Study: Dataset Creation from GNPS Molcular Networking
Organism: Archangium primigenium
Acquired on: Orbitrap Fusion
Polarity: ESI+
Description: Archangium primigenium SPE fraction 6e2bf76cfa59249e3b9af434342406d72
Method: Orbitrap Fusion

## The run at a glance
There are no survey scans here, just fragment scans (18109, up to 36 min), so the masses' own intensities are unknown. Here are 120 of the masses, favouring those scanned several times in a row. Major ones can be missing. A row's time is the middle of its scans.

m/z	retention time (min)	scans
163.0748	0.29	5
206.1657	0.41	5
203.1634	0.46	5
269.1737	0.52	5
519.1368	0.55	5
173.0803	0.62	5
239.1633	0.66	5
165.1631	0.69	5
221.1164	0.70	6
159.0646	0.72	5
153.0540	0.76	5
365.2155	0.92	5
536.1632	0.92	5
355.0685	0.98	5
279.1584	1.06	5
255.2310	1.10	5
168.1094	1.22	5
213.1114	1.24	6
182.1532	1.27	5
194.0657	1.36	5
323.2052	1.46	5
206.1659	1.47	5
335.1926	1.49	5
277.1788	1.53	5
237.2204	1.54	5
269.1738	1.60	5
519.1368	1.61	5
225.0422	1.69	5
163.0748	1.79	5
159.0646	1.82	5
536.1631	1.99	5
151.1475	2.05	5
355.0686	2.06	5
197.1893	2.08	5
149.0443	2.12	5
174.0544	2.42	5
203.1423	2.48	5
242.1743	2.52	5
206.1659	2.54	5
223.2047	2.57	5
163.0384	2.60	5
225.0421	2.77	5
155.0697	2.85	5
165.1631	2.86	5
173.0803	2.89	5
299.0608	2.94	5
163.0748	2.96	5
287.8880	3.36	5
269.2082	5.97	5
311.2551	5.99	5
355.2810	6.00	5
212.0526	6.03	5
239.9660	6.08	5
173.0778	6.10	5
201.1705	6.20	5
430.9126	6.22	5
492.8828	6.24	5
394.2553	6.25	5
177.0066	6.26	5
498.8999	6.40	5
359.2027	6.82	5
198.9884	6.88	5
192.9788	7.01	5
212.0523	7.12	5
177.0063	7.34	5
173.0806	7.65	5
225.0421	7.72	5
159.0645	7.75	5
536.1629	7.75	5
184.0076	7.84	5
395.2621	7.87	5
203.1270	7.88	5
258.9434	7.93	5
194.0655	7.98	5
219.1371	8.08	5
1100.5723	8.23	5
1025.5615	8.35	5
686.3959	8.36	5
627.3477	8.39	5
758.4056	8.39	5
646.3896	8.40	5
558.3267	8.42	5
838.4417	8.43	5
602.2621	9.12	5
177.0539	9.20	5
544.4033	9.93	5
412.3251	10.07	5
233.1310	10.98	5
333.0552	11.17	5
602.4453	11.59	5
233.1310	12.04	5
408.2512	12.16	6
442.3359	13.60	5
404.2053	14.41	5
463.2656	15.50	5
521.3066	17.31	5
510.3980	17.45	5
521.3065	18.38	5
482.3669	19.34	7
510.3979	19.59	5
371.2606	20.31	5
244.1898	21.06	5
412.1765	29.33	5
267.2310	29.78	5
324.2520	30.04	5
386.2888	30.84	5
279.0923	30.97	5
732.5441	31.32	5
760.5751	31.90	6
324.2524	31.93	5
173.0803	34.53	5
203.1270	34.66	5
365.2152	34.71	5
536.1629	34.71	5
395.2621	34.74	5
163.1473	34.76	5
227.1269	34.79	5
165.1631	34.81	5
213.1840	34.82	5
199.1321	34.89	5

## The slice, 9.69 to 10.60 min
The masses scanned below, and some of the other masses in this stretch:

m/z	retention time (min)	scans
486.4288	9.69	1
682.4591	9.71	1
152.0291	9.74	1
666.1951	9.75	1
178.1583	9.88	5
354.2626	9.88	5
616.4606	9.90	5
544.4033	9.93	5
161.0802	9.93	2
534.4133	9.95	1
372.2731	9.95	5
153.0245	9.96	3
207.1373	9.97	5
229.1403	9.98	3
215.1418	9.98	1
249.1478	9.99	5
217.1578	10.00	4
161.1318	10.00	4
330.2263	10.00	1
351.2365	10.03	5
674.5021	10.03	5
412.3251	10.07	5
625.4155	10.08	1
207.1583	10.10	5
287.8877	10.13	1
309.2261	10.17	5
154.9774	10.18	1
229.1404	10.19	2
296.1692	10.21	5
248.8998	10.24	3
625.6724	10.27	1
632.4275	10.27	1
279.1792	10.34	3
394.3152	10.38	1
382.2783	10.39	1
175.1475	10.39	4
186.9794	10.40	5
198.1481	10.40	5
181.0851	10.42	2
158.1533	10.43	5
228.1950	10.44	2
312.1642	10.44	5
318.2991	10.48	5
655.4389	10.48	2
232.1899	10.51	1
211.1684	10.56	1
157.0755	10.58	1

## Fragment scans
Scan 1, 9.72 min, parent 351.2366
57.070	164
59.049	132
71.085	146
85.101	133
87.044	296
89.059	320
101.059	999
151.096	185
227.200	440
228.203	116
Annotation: C17H35O7+; most likely C17H34O7 as [M+H]+. No structure assigned. (p = 0.89).
Fragment ions:
  57.070: C4H9+
  59.049: C3H7O+
  71.085: C5H11+
  85.101: C6H13+
  87.044: C4H7O2+
  89.059: C4H9O2+
  101.059: C5H9O2+
  151.096: C6H15O4+
  227.200: C14H27O2+

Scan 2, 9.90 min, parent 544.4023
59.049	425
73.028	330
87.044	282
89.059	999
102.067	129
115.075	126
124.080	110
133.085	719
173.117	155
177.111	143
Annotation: Best ion formula, uncertain: C26H58NO10+. This spectrum alone may not be enough to confirm it. (p = 0.54).
Fragment ions:
  59.049: C3H7O+
  73.028: C3H5O2+
  87.044: C4H7O2+
  89.059: C4H9O2+
  115.075: C6H11O2+
  173.117: C9H17O3+
  177.111: C8H17O4+

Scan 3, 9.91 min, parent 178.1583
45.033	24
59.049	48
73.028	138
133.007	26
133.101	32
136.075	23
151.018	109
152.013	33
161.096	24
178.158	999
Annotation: C12H20N+; most likely C12H19N as [M+H]+. No structure assigned.

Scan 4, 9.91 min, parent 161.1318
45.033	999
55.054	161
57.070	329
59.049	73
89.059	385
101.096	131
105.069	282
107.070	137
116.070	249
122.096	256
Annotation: Best ion formula, uncertain: C12H17+. Another ion of the same compound would help confirm this. Much of the strong signal is not assigned to this ion.

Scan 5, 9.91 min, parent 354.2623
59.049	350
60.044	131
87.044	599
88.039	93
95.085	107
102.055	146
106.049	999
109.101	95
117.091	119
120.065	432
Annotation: C20H36NO4+; most likely C20H35NO4 as [M+H]+. No structure assigned. (p = 0.96). Likely class: Carboxylic acids and derivatives.
Fragment ions:
  59.049: C3H7O+
  60.044: C2H6NO+
  87.044: C4H7O2+
  88.039: C3H6NO2+
  95.085: C7H11+
  102.055: C4H8NO2+
  106.049: C3H8NO3+
  109.101: C8H13+
  117.091: C6H13O2+
  120.065: C4H10NO3+

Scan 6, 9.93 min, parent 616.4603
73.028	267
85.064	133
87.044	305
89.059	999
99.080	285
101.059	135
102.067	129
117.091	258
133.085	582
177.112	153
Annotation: C30H66NO11+; most likely C30H62O11 as [M+NH4]+. No structure assigned. (p = 0.88).
Fragment ions:
  73.028: C3H5O2+
  85.064: C5H9O+
  87.044: C4H7O2+
  89.059: C4H9O2+
  99.080: C6H11O+
  101.059: C5H9O2+
  117.091: C6H13O2+
  177.112: C8H17O4+

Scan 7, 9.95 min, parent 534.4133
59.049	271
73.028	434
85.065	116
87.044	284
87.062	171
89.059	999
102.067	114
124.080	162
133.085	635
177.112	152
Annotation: Best ion formula, uncertain: C32H56NO5+. (p = 0.52).
Fragment ions:
  59.049: C3H7O+
  73.028: C3H5O2+
  85.065: C5H9O+
  87.044: C4H7O2+

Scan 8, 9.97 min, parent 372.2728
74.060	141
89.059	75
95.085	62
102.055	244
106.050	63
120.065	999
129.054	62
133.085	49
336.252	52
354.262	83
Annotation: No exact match. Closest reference: 3-hydroxytetradecanoyl threonine, CCCCCCCCCCCC(O)CC(=O)NC(C(=O)O)C(C)O ([M+H]+ 346.2588), shifted by +26.0157 (+C2H2). 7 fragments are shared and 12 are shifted. Ion C20H38NO5+, neutral C20H37NO5. Probably C2H2 more (two carbons and a double bond); the site is not known. The formula is firmer than the structure.
Fragment ions:
  74.060: C3H8NO+
  95.085: C7H11+
  102.055: C4H8NO2+
  120.065: C4H10NO3+
  336.252: C20H34NO3+ loss of 2 H2O
  354.262: C20H36NO4+ loss of H2O

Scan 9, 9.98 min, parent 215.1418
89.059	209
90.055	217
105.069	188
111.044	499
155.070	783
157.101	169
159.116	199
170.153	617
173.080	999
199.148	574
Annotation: Small ions: 159.116 C12H15+, 157.101 C12H13+, 105.069 C8H9+.

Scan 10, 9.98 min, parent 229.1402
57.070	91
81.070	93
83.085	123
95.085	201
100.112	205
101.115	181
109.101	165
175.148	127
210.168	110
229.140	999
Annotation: C10H22NaO4+; most likely C10H22O4 as [M+Na]+. No structure assigned. (p = 0.80). Likely class: Organooxygen compounds. Another ion of the same compound would help confirm this.
Fragment ions:
  57.070: C4H9+
  81.070: C6H9+
  83.085: C6H11+
  95.085: C7H11+
  109.101: C8H13+
  229.140: precursor

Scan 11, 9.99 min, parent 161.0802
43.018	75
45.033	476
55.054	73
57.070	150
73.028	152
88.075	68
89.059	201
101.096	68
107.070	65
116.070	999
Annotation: C7H13O4+; most likely C7H12O4 as [M+H]+. No structure assigned.

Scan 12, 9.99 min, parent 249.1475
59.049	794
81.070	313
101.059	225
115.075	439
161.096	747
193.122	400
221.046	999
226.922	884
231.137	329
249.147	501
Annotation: C15H21O3+; most likely C15H20O3 as [M+H]+. No structure assigned. (p = 0.89).
Fragment ions:
  59.049: C3H7O+
  81.070: C6H9+
  101.059: C5H9O2+
  115.075: C6H11O2+
  161.096: C11H13O+ loss of C4H8O2
  193.122: C12H17O2+ loss of C3H4O
  231.137: C15H19O2+ loss of H2O
  249.147: precursor

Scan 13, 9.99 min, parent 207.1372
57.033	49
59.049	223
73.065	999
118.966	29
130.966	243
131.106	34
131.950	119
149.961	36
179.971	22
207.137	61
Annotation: Best ion formula, uncertain: C13H19O2+. (p = 0.84).
Fragment ions:
  57.033: C3H5O+
  59.049: C3H7O+
  73.065: C4H9O+
  207.137: precursor

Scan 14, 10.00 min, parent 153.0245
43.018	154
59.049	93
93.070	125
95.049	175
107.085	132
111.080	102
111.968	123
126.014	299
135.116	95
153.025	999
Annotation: Precursor loses HCN to 126.014.

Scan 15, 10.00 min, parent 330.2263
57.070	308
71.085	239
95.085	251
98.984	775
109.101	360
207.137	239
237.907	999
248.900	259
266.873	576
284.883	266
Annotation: Best ion formula, uncertain: C17H32NO5+. Much of the strong signal is not assigned to this ion.

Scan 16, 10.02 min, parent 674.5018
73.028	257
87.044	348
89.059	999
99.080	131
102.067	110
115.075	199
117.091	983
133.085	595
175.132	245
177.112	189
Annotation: C33H72NO12+; most likely C33H68O12 as [M+NH4]+. No structure assigned. (p = 0.90). Likely class: Organooxygen compounds.
Fragment ions:
  73.028: C3H5O2+
  87.044: C4H7O2+
  89.059: C4H9O2+
  99.080: C6H11O+
  115.075: C6H11O2+
  117.091: C6H13O2+
  175.132: C9H19O3+
  177.112: C8H17O4+

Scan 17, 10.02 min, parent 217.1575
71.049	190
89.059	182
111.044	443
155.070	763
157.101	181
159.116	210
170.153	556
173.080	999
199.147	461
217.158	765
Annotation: Best ion formula, uncertain: C15H21O+.

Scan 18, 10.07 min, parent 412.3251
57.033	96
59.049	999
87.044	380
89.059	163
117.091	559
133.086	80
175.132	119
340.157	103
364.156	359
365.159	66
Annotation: C20H46NO7+; most likely C20H42O7 as [M+NH4]+. No structure assigned. (p = 0.92). Likely class: Organooxygen compounds.
Candidates for C20H42O7 [M+NH4]+, with the chance of each:
  CCOC(C)COC(C)COC(C)COC(C)COC(C)COC(C)CO (0.11)
  CCOCC(C)OCC(C)OCC(C)OCC(C)OCC(C)OCC(C)O (0.11)
  none of these (0.78)
Fragment ions:
  57.033: C3H5O+
  59.049: C3H7O+
  87.044: C4H7O2+
  89.059: C4H9O2+
  117.091: C6H13O2+
  175.132: C9H19O3+

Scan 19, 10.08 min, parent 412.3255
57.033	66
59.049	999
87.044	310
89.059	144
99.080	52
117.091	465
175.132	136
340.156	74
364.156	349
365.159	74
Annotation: C20H46NO7+; most likely C20H42O7 as [M+NH4]+. No structure assigned. (p = 0.91). Likely class: Organooxygen compounds.
Candidates for C20H42O7 [M+NH4]+, with the chance of each:
  CCOC(C)COC(C)COC(C)COC(C)COC(C)COC(C)CO (0.11)
  CCOCC(C)OCC(C)OCC(C)OCC(C)OCC(C)OCC(C)O (0.11)
  none of these (0.78)
Fragment ions:
  57.033: C3H5O+
  59.049: C3H7O+
  87.044: C4H7O2+
  89.059: C4H9O2+
  99.080: C6H11O+
  117.091: C6H13O2+
  175.132: C9H19O3+

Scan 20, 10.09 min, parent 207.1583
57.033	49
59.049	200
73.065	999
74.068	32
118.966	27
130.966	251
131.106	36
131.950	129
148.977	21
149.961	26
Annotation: C10H23O4+; most likely C10H22O4 as [M+H]+. No structure assigned. (p = 0.99). Likely class: Organooxygen compounds.
Candidates for C10H22O4 [M+H]+, with the chance of each:
  COCC(C)OCC(C)OCC(C)O (0.37)
  2-[2-(2-methoxypropoxy)propoxy]propan-1-ol, COC(C)COC(C)COC(C)CO (0.07)
  1-[2-(2-methoxypropoxy)propoxy]propan-2-ol, COC(C)COC(C)COCC(C)O (0.05)
  none of these (0.51)
Fragment ions:
  57.033: C3H5O+
  59.049: C3H7O+
  73.065: C4H9O+

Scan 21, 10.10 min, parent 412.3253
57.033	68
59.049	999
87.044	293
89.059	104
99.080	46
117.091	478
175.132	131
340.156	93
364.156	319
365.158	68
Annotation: C20H46NO7+; most likely C20H42O7 as [M+NH4]+. No structure assigned. (p = 0.92). Likely class: Organooxygen compounds.
Candidates for C20H42O7 [M+NH4]+, with the chance of each:
  CCOC(C)COC(C)COC(C)COC(C)COC(C)COC(C)CO (0.11)
  CCOCC(C)OCC(C)OCC(C)OCC(C)OCC(C)OCC(C)O (0.11)
  none of these (0.78)
Fragment ions:
  57.033: C3H5O+
  59.049: C3H7O+
  87.044: C4H7O2+
  89.059: C4H9O2+
  99.080: C6H11O+
  117.091: C6H13O2+
  175.132: C9H19O3+

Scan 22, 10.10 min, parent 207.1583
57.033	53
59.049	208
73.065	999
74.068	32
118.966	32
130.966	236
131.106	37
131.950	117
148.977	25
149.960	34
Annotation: C10H23O4+; most likely C10H22O4 as [M+H]+. No structure assigned. (p = 0.99). Likely class: Organooxygen compounds.
Candidates for C10H22O4 [M+H]+, with the chance of each:
  COCC(C)OCC(C)OCC(C)O (0.37)
  2-[2-(2-methoxypropoxy)propoxy]propan-1-ol, COC(C)COC(C)COC(C)CO (0.07)
  1-[2-(2-methoxypropoxy)propoxy]propan-2-ol, COC(C)COC(C)COCC(C)O (0.05)
  none of these (0.51)
Fragment ions:
  57.033: C3H5O+
  59.049: C3H7O+
  73.065: C4H9O+

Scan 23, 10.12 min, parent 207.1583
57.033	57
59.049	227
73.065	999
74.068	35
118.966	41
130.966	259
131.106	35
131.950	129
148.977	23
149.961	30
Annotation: C10H23O4+; most likely C10H22O4 as [M+H]+. No structure assigned. (p = 0.99). Likely class: Organooxygen compounds.
Candidates for C10H22O4 [M+H]+, with the chance of each:
  COCC(C)OCC(C)OCC(C)O (0.37)
  2-[2-(2-methoxypropoxy)propoxy]propan-1-ol, COC(C)COC(C)COC(C)CO (0.07)
  1-[2-(2-methoxypropoxy)propoxy]propan-2-ol, COC(C)COC(C)COCC(C)O (0.05)
  none of these (0.51)
Fragment ions:
  57.033: C3H5O+
  59.049: C3H7O+
  73.065: C4H9O+

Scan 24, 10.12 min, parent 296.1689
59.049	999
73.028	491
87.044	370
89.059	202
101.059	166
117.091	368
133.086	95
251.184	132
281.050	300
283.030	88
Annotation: C12H26NO7+; most likely C12H22O7 as [M+NH4]+. No structure assigned. (p = 0.94).
Fragment ions:
  59.049: C3H7O+
  73.028: C3H5O2+
  87.044: C4H7O2+
  89.059: C4H9O2+
  101.059: C5H9O2+
  117.091: C6H13O2+

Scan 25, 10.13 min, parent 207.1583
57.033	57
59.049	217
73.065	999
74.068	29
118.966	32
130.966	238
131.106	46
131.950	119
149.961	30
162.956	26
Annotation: C10H23O4+; most likely C10H22O4 as [M+H]+. No structure assigned. (p = 0.99). Likely class: Organooxygen compounds.
Candidates for C10H22O4 [M+H]+, with the chance of each:
  COCC(C)OCC(C)OCC(C)O (0.37)
  2-[2-(2-methoxypropoxy)propoxy]propan-1-ol, COC(C)COC(C)COC(C)CO (0.07)
  1-[2-(2-methoxypropoxy)propoxy]propan-2-ol, COC(C)COC(C)COCC(C)O (0.05)
  none of these (0.51)
Fragment ions:
  57.033: C3H5O+
  59.049: C3H7O+
  73.065: C4H9O+
  131.106: C7H15O2+ loss of C3H8O2

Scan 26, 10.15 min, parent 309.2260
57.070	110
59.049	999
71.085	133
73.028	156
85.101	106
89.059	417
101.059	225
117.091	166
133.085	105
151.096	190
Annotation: C15H33O6+; most likely C15H32O6 as [M+H]+. No structure assigned. (p = 0.99). Likely class: Organooxygen compounds.
Fragment ions:
  57.070: C4H9+
  59.049: C3H7O+
  71.085: C5H11+
  73.028: C3H5O2+
  85.101: C6H13+
  89.059: C4H9O2+
  101.059: C5H9O2+
  117.091: C6H13O2+
  151.096: C6H15O4+

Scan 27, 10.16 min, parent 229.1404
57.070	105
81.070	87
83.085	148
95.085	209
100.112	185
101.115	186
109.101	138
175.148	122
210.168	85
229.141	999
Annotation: C10H22NaO4+; most likely C10H22O4 as [M+Na]+. No structure assigned. (p = 0.90). Likely class: Organooxygen compounds. Another ion of the same compound would help confirm this.
Fragment ions:
  57.070: C4H9+
  81.070: C6H9+
  83.085: C6H11+
  95.085: C7H11+
  109.101: C8H13+
  229.141: precursor

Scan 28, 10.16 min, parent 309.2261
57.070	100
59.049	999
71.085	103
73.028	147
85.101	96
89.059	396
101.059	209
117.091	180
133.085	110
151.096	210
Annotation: C15H33O6+; most likely C15H32O6 as [M+H]+. No structure assigned. (p = 0.99). Likely class: Organooxygen compounds.
Fragment ions:
  57.070: C4H9+
  59.049: C3H7O+
  71.085: C5H11+
  73.028: C3H5O2+
  85.101: C6H13+
  89.059: C4H9O2+
  101.059: C5H9O2+
  117.091: C6H13O2+
  151.096: C6H15O4+

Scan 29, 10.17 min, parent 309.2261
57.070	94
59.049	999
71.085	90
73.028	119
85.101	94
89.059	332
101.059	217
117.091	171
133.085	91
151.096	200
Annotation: C15H33O6+; most likely C15H32O6 as [M+H]+. No structure assigned. (p = 0.99). Likely class: Organooxygen compounds.
Fragment ions:
  57.070: C4H9+
  59.049: C3H7O+
  71.085: C5H11+
  73.028: C3H5O2+
  85.101: C6H13+
  89.059: C4H9O2+
  101.059: C5H9O2+
  117.091: C6H13O2+
  151.096: C6H15O4+

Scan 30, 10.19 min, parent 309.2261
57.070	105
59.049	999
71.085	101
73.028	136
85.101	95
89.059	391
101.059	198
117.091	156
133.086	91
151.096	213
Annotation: C15H33O6+; most likely C15H32O6 as [M+H]+. No structure assigned. (p = 0.99). Likely class: Organooxygen compounds.
Fragment ions:
  57.070: C4H9+
  59.049: C3H7O+
  71.085: C5H11+
  73.028: C3H5O2+
  85.101: C6H13+
  89.059: C4H9O2+
  101.059: C5H9O2+
  117.091: C6H13O2+
  151.096: C6H15O4+

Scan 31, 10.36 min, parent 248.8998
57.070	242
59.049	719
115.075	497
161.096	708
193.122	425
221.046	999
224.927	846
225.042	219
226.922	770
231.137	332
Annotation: Unassigned.

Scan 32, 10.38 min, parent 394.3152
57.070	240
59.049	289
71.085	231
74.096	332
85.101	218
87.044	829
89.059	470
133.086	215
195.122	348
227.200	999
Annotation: Best ion formula, uncertain: C20H44NO6+. (p = 0.84).
Fragment ions:
  57.070: C4H9+
  59.049: C3H7O+
  71.085: C5H11+
  85.101: C6H13+
  87.044: C4H7O2+
  89.059: C4H9O2+
  195.122: C8H19O5+

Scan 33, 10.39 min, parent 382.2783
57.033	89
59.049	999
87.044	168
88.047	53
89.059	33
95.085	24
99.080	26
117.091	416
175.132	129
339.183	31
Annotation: C18H40NO7+; most likely C18H36O7 as [M+NH4]+. No structure assigned. (p = 0.95).
Fragment ions:
  57.033: C3H5O+
  59.049: C3H7O+
  87.044: C4H7O2+
  117.091: C6H13O2+
  175.132: C9H19O3+

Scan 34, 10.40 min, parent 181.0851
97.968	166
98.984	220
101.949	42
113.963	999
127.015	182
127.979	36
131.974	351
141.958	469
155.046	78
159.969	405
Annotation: Best ion formula, uncertain: C10H13O3+. This spectrum alone may not be enough to confirm it. Much of the strong signal is not assigned to this ion.

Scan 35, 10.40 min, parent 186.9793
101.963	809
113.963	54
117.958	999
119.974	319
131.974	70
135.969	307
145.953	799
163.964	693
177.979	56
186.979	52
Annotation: Likely inorganic or metal-containing ion. (p = 0.80)

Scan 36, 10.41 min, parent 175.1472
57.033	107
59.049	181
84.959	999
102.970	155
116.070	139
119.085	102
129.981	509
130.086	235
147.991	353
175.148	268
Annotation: Best ion formula, uncertain: C13H19+. Another ion of the same compound would help confirm this. Much of the strong signal is not assigned to this ion.

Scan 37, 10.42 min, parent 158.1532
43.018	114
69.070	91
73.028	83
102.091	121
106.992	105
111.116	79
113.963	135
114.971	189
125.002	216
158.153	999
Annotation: C9H20NO+; most likely C9H19NO as [M+H]+. No structure assigned.

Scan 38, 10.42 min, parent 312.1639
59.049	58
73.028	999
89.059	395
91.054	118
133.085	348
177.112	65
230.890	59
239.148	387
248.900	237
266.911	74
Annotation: C12H26NO8+; most likely C12H22O8 as [M+NH4]+. No structure assigned. (p = 0.77).
Candidates for C12H22O8 [M+NH4]+, with the chance of each:
  O=COCCOCCOCCOCCOCCOC=O (in silico) (0.14)
  O=C(O)CCOCCOCCOCCOCCC(=O)O (0.07)
  none of these (0.79)
Fragment ions:
  59.049: C3H7O+
  73.028: C3H5O2+
  89.059: C4H9O2+
  91.054: C7H7+
  177.112: C8H17O4+
  239.148: C10H23O6+ loss of C2H3NO2

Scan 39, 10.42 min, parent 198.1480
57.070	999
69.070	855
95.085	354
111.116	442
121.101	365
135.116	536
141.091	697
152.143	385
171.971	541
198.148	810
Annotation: The ion is C11H20NO2+. (p = 0.99).
Fragment ions:
  57.070: C4H9+
  69.070: C5H9+
  95.085: C7H11+
  111.116: C8H15+ loss of C3H5NO2
  121.101: C9H13+ loss of C2H7NO2
  135.116: C10H15+ loss of CH5NO2
  141.091: C8H13O2+ loss of C3H7N
  152.143: C10H18N+ loss of CH2O2
  198.148: precursor

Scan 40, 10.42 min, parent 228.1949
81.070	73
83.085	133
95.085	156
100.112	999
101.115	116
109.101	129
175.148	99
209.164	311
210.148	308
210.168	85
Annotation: The ion is C13H26NO2+. (p = 1.00).
Fragment ions:
  81.070: C6H9+
  83.085: C6H11+
  95.085: C7H11+
  100.112: C6H14N+
  109.101: C8H13+
  175.148: C13H19+ loss of 2 H2O + NH3

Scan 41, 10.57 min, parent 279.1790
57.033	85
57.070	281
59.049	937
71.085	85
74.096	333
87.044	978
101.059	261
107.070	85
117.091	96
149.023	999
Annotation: The ion is C13H27O6+. (p = 0.91).
Fragment ions:
  57.033: C3H5O+
  57.070: C4H9+
  59.049: C3H7O+
  71.085: C5H11+
  87.044: C4H7O2+
  101.059: C5H9O2+
  107.070: C4H11O3+
  117.091: C6H13O2+

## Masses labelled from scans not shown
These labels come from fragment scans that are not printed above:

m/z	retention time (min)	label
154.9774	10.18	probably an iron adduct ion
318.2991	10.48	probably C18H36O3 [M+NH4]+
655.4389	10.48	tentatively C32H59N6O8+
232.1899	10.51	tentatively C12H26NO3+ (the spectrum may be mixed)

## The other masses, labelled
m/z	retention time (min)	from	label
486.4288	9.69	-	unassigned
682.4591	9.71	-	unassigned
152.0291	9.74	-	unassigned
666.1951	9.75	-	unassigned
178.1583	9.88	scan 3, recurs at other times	probably C12H19N [M+H]+ (perhaps background, or a peak's tail)
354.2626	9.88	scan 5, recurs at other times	probably C20H35NO4 [M+H]+ (perhaps background, or a peak's tail)
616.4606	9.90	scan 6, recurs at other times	probably C30H62O11 [M+NH4]+ (perhaps background, or a peak's tail)
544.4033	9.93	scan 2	tentatively C26H58NO10+
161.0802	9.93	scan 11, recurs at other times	probably C7H12O4 [M+H]+ (perhaps background, or a peak's tail)
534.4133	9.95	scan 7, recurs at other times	tentatively C32H56NO5+ (perhaps background, or a peak's tail)
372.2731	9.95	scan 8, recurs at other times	probably C20H37NO5 [M+H]+ (perhaps background, or a peak's tail)
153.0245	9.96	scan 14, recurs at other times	unassigned (perhaps background, or a peak's tail)
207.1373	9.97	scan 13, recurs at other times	tentatively C13H19O2+ (perhaps background, or a peak's tail)
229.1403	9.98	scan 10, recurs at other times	probably C10H22O4 [M+Na]+ (perhaps background, or a peak's tail)
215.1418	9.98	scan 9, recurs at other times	unassigned (perhaps background, or a peak's tail)
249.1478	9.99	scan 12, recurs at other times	probably C15H20O3 [M+H]+ (perhaps background, or a peak's tail)
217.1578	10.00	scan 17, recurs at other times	tentatively C15H21O+ (perhaps background, or a peak's tail)
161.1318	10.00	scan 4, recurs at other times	tentatively C12H17+ (the spectrum may be mixed) (perhaps background, or a peak's tail)
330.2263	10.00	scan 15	tentatively C17H32NO5+ (the spectrum may be mixed)
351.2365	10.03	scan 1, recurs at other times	probably C17H34O7 [M+H]+ (perhaps background, or a peak's tail)
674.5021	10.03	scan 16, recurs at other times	probably C33H68O12 [M+NH4]+ (perhaps background, or a peak's tail)
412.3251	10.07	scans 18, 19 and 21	probably C20H42O7 [M+NH4]+
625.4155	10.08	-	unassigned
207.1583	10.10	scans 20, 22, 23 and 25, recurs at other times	probably C10H22O4 [M+H]+ (perhaps background, or a peak's tail)
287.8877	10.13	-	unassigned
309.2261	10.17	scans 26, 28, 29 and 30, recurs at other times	probably C15H32O6 [M+H]+ (perhaps background, or a peak's tail)
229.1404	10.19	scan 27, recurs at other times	probably C10H22O4 [M+Na]+ (perhaps background, or a peak's tail)
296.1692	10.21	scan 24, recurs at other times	probably C12H22O7 [M+NH4]+ (perhaps background, or a peak's tail)
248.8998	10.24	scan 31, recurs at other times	unassigned (perhaps background, or a peak's tail)
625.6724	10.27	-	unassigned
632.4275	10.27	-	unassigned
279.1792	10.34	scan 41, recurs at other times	C13H27O6+ (perhaps background, or a peak's tail)
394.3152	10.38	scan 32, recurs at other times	tentatively C20H44NO6+ (perhaps background, or a peak's tail)
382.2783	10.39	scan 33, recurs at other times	probably C18H36O7 [M+NH4]+ (perhaps background, or a peak's tail)
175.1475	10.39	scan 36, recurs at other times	tentatively C13H19+ (the spectrum may be mixed) (perhaps background, or a peak's tail)
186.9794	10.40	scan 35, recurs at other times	probably an inorganic or metal-containing ion (perhaps background, or a peak's tail)
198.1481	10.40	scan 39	C11H20NO2+
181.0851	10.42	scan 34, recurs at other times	tentatively C10H13O3+ (the spectrum may be mixed) (perhaps background, or a peak's tail)
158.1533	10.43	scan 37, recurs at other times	probably C9H19NO [M+H]+ (perhaps background, or a peak's tail)
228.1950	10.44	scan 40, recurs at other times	C13H26NO2+ (perhaps background, or a peak's tail)
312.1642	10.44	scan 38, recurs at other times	probably C12H22O8 [M+NH4]+ (perhaps background, or a peak's tail)
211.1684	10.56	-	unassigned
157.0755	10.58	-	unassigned